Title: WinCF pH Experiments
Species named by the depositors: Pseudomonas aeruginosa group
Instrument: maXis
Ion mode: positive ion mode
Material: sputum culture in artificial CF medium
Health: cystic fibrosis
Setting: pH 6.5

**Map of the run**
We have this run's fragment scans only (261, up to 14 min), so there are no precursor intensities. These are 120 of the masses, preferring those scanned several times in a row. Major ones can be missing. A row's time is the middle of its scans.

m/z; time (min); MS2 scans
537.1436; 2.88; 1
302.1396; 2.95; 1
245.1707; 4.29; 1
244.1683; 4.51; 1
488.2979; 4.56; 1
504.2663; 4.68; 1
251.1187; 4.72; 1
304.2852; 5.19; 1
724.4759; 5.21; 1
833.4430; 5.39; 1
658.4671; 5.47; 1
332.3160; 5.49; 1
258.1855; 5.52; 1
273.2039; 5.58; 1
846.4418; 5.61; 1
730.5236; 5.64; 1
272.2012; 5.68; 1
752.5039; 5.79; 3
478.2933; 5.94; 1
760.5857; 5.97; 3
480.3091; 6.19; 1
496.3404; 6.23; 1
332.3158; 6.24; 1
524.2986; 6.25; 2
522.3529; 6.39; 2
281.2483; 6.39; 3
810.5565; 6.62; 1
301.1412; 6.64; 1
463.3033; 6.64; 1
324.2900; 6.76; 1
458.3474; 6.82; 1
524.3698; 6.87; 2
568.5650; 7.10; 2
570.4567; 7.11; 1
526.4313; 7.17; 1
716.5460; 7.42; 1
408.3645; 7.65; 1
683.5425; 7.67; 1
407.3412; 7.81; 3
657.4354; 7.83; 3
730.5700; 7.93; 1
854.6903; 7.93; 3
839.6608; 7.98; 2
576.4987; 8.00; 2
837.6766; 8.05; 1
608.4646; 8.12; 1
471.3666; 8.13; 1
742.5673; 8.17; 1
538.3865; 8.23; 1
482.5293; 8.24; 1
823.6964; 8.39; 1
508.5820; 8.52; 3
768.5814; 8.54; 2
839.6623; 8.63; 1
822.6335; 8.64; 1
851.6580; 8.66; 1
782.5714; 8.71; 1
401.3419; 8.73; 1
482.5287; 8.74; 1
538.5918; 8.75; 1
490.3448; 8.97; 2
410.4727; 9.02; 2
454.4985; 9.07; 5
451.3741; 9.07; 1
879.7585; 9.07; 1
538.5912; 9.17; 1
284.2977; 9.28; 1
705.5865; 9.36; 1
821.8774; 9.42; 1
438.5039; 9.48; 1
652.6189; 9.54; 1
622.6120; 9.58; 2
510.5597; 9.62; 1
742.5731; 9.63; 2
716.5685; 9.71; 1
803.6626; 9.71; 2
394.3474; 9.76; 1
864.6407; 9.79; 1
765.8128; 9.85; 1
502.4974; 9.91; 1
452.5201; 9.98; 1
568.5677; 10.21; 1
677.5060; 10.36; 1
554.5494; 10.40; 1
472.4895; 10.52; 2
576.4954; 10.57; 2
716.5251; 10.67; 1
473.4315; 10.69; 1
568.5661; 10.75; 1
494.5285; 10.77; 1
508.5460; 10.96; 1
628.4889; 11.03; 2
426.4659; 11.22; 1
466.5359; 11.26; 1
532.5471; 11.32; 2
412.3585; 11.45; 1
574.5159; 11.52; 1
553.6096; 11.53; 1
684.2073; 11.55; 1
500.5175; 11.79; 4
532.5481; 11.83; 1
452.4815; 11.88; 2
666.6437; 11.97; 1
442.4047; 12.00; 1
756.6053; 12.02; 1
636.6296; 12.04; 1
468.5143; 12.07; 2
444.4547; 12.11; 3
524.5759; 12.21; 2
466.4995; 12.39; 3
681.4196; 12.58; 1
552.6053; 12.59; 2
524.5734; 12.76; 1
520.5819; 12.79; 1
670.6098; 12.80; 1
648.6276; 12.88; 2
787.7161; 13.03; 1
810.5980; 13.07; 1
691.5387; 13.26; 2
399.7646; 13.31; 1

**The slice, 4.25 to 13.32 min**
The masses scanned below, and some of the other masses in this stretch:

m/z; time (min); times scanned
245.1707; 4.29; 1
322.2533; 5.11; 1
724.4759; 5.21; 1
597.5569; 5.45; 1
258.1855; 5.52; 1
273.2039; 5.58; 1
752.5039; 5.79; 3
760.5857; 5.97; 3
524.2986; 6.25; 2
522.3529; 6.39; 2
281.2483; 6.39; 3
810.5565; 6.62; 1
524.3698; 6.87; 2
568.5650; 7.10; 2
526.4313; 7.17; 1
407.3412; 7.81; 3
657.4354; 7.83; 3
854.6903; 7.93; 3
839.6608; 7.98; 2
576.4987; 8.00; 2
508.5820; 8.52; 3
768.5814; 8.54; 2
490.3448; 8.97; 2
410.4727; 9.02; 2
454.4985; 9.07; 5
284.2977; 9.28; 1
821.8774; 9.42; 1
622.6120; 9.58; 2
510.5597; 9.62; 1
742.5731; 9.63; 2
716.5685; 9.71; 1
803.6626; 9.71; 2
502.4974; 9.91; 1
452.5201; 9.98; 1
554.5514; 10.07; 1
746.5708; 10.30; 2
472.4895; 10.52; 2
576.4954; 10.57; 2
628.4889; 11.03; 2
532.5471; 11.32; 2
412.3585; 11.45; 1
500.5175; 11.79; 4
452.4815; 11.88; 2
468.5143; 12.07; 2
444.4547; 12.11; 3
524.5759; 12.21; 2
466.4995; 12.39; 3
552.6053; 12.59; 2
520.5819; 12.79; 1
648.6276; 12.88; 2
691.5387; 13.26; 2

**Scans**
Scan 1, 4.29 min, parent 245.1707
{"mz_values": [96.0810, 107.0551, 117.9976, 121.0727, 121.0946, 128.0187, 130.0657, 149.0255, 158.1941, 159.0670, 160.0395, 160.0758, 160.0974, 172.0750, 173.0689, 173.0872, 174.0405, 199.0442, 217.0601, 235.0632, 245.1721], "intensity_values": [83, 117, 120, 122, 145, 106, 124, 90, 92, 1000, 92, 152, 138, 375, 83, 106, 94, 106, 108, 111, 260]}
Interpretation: No formula scored well. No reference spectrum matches.

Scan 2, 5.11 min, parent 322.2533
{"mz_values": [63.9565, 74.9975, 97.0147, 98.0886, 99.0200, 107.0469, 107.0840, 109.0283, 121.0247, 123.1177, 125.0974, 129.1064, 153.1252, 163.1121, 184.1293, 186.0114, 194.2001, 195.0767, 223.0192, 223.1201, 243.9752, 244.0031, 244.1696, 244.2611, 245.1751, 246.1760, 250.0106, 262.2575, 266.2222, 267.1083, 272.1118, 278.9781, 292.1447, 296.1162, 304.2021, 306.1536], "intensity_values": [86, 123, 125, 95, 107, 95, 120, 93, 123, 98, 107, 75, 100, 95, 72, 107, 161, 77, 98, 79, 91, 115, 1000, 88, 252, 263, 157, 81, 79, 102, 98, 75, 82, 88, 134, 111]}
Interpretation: Low-mass fragments fit 123.1177 C9H15+. No formula scored well. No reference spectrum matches.

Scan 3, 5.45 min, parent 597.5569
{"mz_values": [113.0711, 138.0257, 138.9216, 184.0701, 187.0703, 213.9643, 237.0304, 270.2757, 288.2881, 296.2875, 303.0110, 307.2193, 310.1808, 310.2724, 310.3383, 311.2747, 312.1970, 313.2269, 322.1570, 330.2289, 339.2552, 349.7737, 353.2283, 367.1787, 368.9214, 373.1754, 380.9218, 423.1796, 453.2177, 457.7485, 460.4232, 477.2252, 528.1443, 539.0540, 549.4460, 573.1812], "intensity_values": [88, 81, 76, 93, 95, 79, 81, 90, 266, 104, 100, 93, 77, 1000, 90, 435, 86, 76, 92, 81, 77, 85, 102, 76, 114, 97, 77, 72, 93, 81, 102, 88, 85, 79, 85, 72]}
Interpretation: Low-mass fragments fit 113.0711 C5H9N2O+. Formula candidates: C36H73N2O4+ 0.44. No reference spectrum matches.

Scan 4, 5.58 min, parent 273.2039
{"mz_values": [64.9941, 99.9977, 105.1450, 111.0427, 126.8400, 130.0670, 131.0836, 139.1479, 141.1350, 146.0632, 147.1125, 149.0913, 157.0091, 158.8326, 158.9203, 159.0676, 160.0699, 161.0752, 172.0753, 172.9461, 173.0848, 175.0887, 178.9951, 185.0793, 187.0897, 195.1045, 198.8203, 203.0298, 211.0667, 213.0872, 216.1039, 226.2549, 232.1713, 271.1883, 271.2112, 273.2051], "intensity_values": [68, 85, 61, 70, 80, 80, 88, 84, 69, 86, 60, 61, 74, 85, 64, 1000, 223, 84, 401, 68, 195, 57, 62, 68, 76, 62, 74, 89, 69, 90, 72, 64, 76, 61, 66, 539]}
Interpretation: Low-mass fragments fit 139.1479 C10H19+. No formula scored well. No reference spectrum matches.

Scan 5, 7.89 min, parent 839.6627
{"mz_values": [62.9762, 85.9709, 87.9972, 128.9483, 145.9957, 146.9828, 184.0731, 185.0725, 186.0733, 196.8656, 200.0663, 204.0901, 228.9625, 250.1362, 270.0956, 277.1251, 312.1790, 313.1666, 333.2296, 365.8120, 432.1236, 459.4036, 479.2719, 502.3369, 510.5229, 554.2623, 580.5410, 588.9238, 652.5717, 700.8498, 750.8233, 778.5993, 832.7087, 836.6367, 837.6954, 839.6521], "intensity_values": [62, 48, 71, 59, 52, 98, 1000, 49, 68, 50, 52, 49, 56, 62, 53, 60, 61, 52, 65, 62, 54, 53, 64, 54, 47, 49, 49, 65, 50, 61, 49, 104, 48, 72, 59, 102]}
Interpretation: Probably PC O-40:5, C48H88NO7P, as [M+NH4]+.
Peak assignments:
  184.0731 C5H15NO4P+
  313.1666 C15H26N2O3P+
  333.2296 C16H34N2O3P+
  510.5229 C33H68NO2+
  778.5993 C45H83N2O6P+•

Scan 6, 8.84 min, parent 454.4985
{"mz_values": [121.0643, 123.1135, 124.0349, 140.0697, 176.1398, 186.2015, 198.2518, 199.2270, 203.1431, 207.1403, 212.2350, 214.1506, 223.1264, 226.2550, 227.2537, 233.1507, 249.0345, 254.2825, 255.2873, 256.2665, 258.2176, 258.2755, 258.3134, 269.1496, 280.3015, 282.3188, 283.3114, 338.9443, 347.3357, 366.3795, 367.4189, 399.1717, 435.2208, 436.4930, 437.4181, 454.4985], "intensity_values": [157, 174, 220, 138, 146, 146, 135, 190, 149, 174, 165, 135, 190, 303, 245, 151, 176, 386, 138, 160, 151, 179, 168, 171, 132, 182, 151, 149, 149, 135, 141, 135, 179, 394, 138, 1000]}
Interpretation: Tentative composition C30H64NO+. Much of the strong signal is not assigned to this ion.

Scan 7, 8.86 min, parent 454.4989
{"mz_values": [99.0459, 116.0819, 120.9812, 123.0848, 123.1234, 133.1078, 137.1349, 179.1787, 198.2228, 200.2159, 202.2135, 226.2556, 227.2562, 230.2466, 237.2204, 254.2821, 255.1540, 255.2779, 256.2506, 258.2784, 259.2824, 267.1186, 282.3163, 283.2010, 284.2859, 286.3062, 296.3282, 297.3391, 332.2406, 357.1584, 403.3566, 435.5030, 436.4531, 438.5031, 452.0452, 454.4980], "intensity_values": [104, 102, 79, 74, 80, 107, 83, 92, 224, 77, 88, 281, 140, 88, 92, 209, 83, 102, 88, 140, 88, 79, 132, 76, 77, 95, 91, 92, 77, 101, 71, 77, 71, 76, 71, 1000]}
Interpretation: Tentative composition C30H64NO+. This scan alone may not settle the call.

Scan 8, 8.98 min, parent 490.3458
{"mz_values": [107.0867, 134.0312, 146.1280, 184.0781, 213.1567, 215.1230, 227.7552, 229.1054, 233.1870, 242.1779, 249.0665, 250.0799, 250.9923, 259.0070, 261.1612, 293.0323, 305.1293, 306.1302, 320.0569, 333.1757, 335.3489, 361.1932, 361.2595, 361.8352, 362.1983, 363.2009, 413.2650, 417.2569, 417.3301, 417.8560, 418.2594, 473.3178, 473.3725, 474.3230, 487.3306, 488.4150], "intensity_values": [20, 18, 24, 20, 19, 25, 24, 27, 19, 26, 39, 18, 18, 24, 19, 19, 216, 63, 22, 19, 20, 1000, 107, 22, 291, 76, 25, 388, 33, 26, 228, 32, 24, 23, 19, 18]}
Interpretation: Tentative composition C29H49NO3P+.
Peak assignments:
  305.1293 C17H22O3P+
  361.1932 C21H30O3P+
  417.2569 C25H38O3P+
Chance of each structure for C29H45O3P [M+NH4]+:
  24% CC(C)(C)c1ccc(OP(C)(=O)Oc2ccc(C(C)(C)C)cc2C(C)(C)C)c(C(C)(C)C)c1
  7% bis(2,4-ditert-butylphenyl) methyl phosphite, COP(Oc1ccc(C(C)(C)C)cc1C(C)(C)C)Oc1ccc(C(C)(C)C)cc1C(C)(C)C
  69% something else

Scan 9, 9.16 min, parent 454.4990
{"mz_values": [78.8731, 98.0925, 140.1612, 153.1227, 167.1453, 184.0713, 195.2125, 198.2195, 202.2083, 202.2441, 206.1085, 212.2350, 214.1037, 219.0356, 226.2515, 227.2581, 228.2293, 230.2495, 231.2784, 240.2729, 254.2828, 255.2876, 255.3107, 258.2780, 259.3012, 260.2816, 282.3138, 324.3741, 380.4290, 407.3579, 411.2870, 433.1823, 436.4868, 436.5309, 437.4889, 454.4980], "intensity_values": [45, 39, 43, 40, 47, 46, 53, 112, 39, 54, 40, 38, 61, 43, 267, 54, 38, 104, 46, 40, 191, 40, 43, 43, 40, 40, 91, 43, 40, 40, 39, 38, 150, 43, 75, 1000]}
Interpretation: Tentative composition C30H64NO+.

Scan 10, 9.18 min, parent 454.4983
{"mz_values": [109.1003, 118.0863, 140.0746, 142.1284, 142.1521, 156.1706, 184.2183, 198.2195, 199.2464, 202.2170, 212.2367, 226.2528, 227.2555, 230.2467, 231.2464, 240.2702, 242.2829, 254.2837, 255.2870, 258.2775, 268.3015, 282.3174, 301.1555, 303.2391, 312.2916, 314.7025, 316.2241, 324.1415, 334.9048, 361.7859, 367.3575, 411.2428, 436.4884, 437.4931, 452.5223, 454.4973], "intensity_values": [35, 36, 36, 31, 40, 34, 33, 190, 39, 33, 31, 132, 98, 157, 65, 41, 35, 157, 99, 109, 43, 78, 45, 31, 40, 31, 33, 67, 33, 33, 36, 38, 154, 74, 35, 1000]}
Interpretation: Tentative composition C30H64NO+.

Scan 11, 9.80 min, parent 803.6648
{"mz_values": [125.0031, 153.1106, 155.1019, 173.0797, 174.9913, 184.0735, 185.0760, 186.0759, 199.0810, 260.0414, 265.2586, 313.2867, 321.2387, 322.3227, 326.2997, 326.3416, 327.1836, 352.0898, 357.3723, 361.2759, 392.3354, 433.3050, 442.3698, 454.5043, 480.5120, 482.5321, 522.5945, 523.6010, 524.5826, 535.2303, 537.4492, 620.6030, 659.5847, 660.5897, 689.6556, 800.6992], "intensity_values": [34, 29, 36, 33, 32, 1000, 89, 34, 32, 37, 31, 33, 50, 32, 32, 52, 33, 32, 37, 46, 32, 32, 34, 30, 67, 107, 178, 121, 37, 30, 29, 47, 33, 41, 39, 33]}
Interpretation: Tentative composition C45H92N2O7P+.
Peak assignments:
  184.0735 C5H15NO4P+
  326.3416 C21H44NO+
  480.5120 C32H66NO+
  482.5321 C32H68NO+
  522.5945 C36H76N+
  660.5897 C42H78NO4+

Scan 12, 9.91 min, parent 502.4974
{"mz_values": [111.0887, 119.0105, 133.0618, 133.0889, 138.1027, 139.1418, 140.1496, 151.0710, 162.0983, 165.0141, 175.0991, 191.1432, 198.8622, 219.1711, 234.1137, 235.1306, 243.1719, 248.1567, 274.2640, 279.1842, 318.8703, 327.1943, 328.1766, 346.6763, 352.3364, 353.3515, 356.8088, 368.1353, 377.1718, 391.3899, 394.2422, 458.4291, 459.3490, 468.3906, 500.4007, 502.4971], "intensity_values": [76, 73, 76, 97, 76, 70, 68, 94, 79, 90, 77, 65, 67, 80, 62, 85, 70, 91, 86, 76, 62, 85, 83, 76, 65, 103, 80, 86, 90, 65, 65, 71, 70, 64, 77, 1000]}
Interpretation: Tentative composition C32H65NNaO+. This ion alone may not settle the call.

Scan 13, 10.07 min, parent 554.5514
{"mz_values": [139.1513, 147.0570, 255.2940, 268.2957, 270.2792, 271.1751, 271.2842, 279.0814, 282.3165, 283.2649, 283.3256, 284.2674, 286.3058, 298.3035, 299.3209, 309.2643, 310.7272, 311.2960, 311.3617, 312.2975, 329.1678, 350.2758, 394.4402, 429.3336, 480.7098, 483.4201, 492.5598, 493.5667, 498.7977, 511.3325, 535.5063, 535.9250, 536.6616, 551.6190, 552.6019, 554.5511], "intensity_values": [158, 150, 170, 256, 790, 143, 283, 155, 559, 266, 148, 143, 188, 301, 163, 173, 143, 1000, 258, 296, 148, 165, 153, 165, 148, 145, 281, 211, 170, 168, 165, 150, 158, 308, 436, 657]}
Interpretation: Tentative composition C35H72NO3+. Much of the strong signal is not assigned to this ion.

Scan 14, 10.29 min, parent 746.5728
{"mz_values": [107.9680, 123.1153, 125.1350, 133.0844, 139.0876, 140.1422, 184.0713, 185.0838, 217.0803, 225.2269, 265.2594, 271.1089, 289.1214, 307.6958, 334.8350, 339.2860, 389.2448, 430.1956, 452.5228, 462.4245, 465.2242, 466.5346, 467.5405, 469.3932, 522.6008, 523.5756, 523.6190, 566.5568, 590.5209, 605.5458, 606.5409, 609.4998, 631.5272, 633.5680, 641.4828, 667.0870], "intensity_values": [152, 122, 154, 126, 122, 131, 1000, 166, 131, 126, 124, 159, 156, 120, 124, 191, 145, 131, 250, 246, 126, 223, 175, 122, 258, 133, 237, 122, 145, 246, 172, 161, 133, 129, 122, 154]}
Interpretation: Tentative composition C41H81NO8P+.

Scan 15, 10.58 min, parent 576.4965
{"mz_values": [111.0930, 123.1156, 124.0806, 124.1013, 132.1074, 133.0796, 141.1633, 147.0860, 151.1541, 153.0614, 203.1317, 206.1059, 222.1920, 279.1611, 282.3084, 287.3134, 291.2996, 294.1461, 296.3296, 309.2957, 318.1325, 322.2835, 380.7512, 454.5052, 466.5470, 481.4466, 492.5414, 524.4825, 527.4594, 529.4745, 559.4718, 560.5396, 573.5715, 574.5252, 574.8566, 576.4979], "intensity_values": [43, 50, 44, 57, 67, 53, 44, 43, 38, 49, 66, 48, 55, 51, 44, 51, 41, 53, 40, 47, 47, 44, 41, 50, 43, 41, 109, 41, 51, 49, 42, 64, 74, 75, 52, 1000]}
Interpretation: Tentative composition C34H67NNaO4+. This ion alone may not settle the call.

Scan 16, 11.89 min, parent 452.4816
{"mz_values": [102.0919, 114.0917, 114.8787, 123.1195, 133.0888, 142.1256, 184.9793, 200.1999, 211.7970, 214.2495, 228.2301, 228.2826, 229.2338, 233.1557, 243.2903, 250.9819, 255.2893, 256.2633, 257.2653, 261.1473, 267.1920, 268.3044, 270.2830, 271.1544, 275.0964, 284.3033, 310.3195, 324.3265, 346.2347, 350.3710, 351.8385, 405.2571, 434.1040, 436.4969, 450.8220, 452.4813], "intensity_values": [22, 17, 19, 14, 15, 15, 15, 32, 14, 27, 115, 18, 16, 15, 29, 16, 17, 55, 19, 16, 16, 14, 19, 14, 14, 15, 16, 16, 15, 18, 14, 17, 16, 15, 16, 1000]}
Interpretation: Tentative composition C30H62NO+.

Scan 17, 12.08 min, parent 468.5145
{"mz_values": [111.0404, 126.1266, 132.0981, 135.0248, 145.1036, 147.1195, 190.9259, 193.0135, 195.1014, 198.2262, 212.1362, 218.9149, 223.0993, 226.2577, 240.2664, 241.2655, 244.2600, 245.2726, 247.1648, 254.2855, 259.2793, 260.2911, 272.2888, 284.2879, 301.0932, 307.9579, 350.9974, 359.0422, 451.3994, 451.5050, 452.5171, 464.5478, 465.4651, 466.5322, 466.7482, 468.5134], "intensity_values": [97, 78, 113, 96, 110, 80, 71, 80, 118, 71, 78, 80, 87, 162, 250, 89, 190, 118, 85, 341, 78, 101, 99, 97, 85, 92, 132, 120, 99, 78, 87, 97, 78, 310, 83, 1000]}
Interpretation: Tentative composition C31H66NO+.

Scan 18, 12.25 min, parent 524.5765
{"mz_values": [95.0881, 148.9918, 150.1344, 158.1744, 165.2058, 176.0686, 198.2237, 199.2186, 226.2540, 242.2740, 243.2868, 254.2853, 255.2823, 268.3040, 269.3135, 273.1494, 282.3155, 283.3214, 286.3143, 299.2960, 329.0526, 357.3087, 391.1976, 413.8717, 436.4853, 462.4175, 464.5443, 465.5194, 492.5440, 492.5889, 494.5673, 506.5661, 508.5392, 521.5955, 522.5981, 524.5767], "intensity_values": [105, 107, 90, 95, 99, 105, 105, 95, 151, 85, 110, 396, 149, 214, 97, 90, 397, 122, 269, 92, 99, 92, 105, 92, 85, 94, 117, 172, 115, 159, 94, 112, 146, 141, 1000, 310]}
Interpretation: Tentative composition C35H74NO+. Much of the strong signal is not assigned to this ion.

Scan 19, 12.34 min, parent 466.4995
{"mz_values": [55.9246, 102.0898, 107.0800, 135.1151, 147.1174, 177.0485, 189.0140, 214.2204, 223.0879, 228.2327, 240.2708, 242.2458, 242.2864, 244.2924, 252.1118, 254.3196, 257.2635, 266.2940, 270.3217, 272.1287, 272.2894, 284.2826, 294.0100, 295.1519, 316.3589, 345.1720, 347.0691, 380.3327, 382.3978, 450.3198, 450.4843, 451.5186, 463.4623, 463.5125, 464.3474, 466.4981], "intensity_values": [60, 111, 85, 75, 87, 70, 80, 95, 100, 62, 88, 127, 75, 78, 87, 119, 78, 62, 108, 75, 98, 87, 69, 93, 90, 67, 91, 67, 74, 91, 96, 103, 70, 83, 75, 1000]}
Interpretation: Tentative composition C31H64NO+. This scan alone may not settle the call.

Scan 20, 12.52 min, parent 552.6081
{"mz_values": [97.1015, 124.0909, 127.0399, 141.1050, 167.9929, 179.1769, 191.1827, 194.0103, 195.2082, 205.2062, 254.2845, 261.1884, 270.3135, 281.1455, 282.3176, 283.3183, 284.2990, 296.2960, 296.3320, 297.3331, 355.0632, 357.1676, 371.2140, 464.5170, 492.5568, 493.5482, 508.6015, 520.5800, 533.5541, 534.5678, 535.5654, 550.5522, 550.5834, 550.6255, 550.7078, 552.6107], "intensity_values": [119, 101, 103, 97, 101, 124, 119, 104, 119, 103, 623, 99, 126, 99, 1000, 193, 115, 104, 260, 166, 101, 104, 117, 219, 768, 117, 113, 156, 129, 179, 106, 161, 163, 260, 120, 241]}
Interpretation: Tentative composition C37H78NO+. Much of the strong signal is not assigned to this ion.

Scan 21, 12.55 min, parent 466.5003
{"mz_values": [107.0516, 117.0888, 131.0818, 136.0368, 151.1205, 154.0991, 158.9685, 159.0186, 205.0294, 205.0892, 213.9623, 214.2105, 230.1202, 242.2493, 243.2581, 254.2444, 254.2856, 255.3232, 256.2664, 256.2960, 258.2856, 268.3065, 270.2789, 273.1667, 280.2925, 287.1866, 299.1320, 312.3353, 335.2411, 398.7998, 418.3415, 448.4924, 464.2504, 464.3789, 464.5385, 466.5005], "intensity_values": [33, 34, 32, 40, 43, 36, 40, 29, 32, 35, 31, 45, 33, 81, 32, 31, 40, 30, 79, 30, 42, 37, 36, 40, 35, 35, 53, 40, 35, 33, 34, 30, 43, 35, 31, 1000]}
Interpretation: Tentative composition C31H64NO+. This scan alone may not settle the call.

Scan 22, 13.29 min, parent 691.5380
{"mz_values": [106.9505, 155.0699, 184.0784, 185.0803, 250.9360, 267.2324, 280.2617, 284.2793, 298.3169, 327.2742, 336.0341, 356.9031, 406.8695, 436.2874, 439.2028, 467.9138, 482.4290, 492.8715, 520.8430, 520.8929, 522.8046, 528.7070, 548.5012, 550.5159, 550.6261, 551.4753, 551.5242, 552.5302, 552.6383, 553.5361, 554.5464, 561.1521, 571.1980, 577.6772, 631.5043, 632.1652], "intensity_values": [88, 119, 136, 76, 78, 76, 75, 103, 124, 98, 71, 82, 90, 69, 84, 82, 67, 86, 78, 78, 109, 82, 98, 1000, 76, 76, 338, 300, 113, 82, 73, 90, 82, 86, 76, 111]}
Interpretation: Tentative composition C37H76N2O7P+.
Peak assignments:
  155.0699 C8H11O3+
  185.0803 C9H13O4+
  267.2324 C17H31O2+
  280.2617 C18H34NO+
  548.5012 C35H66NO3+
  550.5159 C35H68NO3+
  551.4753 C33H63N2O4+
  554.5464 C35H72NO3+
  631.5043 C36H72O6P+

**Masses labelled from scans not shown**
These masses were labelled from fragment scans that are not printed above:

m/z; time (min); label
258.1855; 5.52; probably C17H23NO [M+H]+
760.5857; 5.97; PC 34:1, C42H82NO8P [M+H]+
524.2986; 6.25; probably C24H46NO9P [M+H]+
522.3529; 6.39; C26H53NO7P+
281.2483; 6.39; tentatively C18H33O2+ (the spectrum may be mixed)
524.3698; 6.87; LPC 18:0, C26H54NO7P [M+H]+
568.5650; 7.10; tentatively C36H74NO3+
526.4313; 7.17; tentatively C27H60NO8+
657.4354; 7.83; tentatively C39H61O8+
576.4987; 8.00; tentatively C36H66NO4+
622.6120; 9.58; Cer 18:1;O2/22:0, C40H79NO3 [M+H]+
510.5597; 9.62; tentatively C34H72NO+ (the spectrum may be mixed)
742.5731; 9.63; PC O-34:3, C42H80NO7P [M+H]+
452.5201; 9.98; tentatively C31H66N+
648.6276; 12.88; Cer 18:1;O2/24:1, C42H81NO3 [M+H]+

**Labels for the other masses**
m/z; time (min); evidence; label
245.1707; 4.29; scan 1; unknown
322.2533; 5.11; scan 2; unknown
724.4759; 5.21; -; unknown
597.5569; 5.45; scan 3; unknown
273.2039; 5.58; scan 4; unknown
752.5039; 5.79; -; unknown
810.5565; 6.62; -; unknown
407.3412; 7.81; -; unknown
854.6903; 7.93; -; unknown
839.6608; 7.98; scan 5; likely PC O-40:5, C48H88NO7P [M+NH4]+
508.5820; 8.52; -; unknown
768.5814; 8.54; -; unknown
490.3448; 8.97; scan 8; tentatively C29H49NO3P+
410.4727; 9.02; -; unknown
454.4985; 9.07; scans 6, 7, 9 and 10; tentatively C30H64NO+ (the spectrum may be mixed)
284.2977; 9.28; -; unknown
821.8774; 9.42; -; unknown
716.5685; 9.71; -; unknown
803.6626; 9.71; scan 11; tentatively C45H92N2O7P+
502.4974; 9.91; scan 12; tentatively C32H65NNaO+
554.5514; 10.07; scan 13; tentatively C35H72NO3+ (the spectrum may be mixed)
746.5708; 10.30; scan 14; tentatively C41H81NO8P+
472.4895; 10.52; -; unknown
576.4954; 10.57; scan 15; tentatively C34H67NNaO4+
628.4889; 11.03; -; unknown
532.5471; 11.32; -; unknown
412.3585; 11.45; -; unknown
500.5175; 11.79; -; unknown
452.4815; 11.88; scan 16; tentatively C30H62NO+
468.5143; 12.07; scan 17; tentatively C31H66NO+
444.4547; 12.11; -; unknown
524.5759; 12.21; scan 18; tentatively C35H74NO+ (the spectrum may be mixed)
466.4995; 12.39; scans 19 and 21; tentatively C31H64NO+
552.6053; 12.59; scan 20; tentatively C37H78NO+ (the spectrum may be mixed)
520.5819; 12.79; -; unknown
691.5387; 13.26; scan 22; tentatively C37H76N2O7P+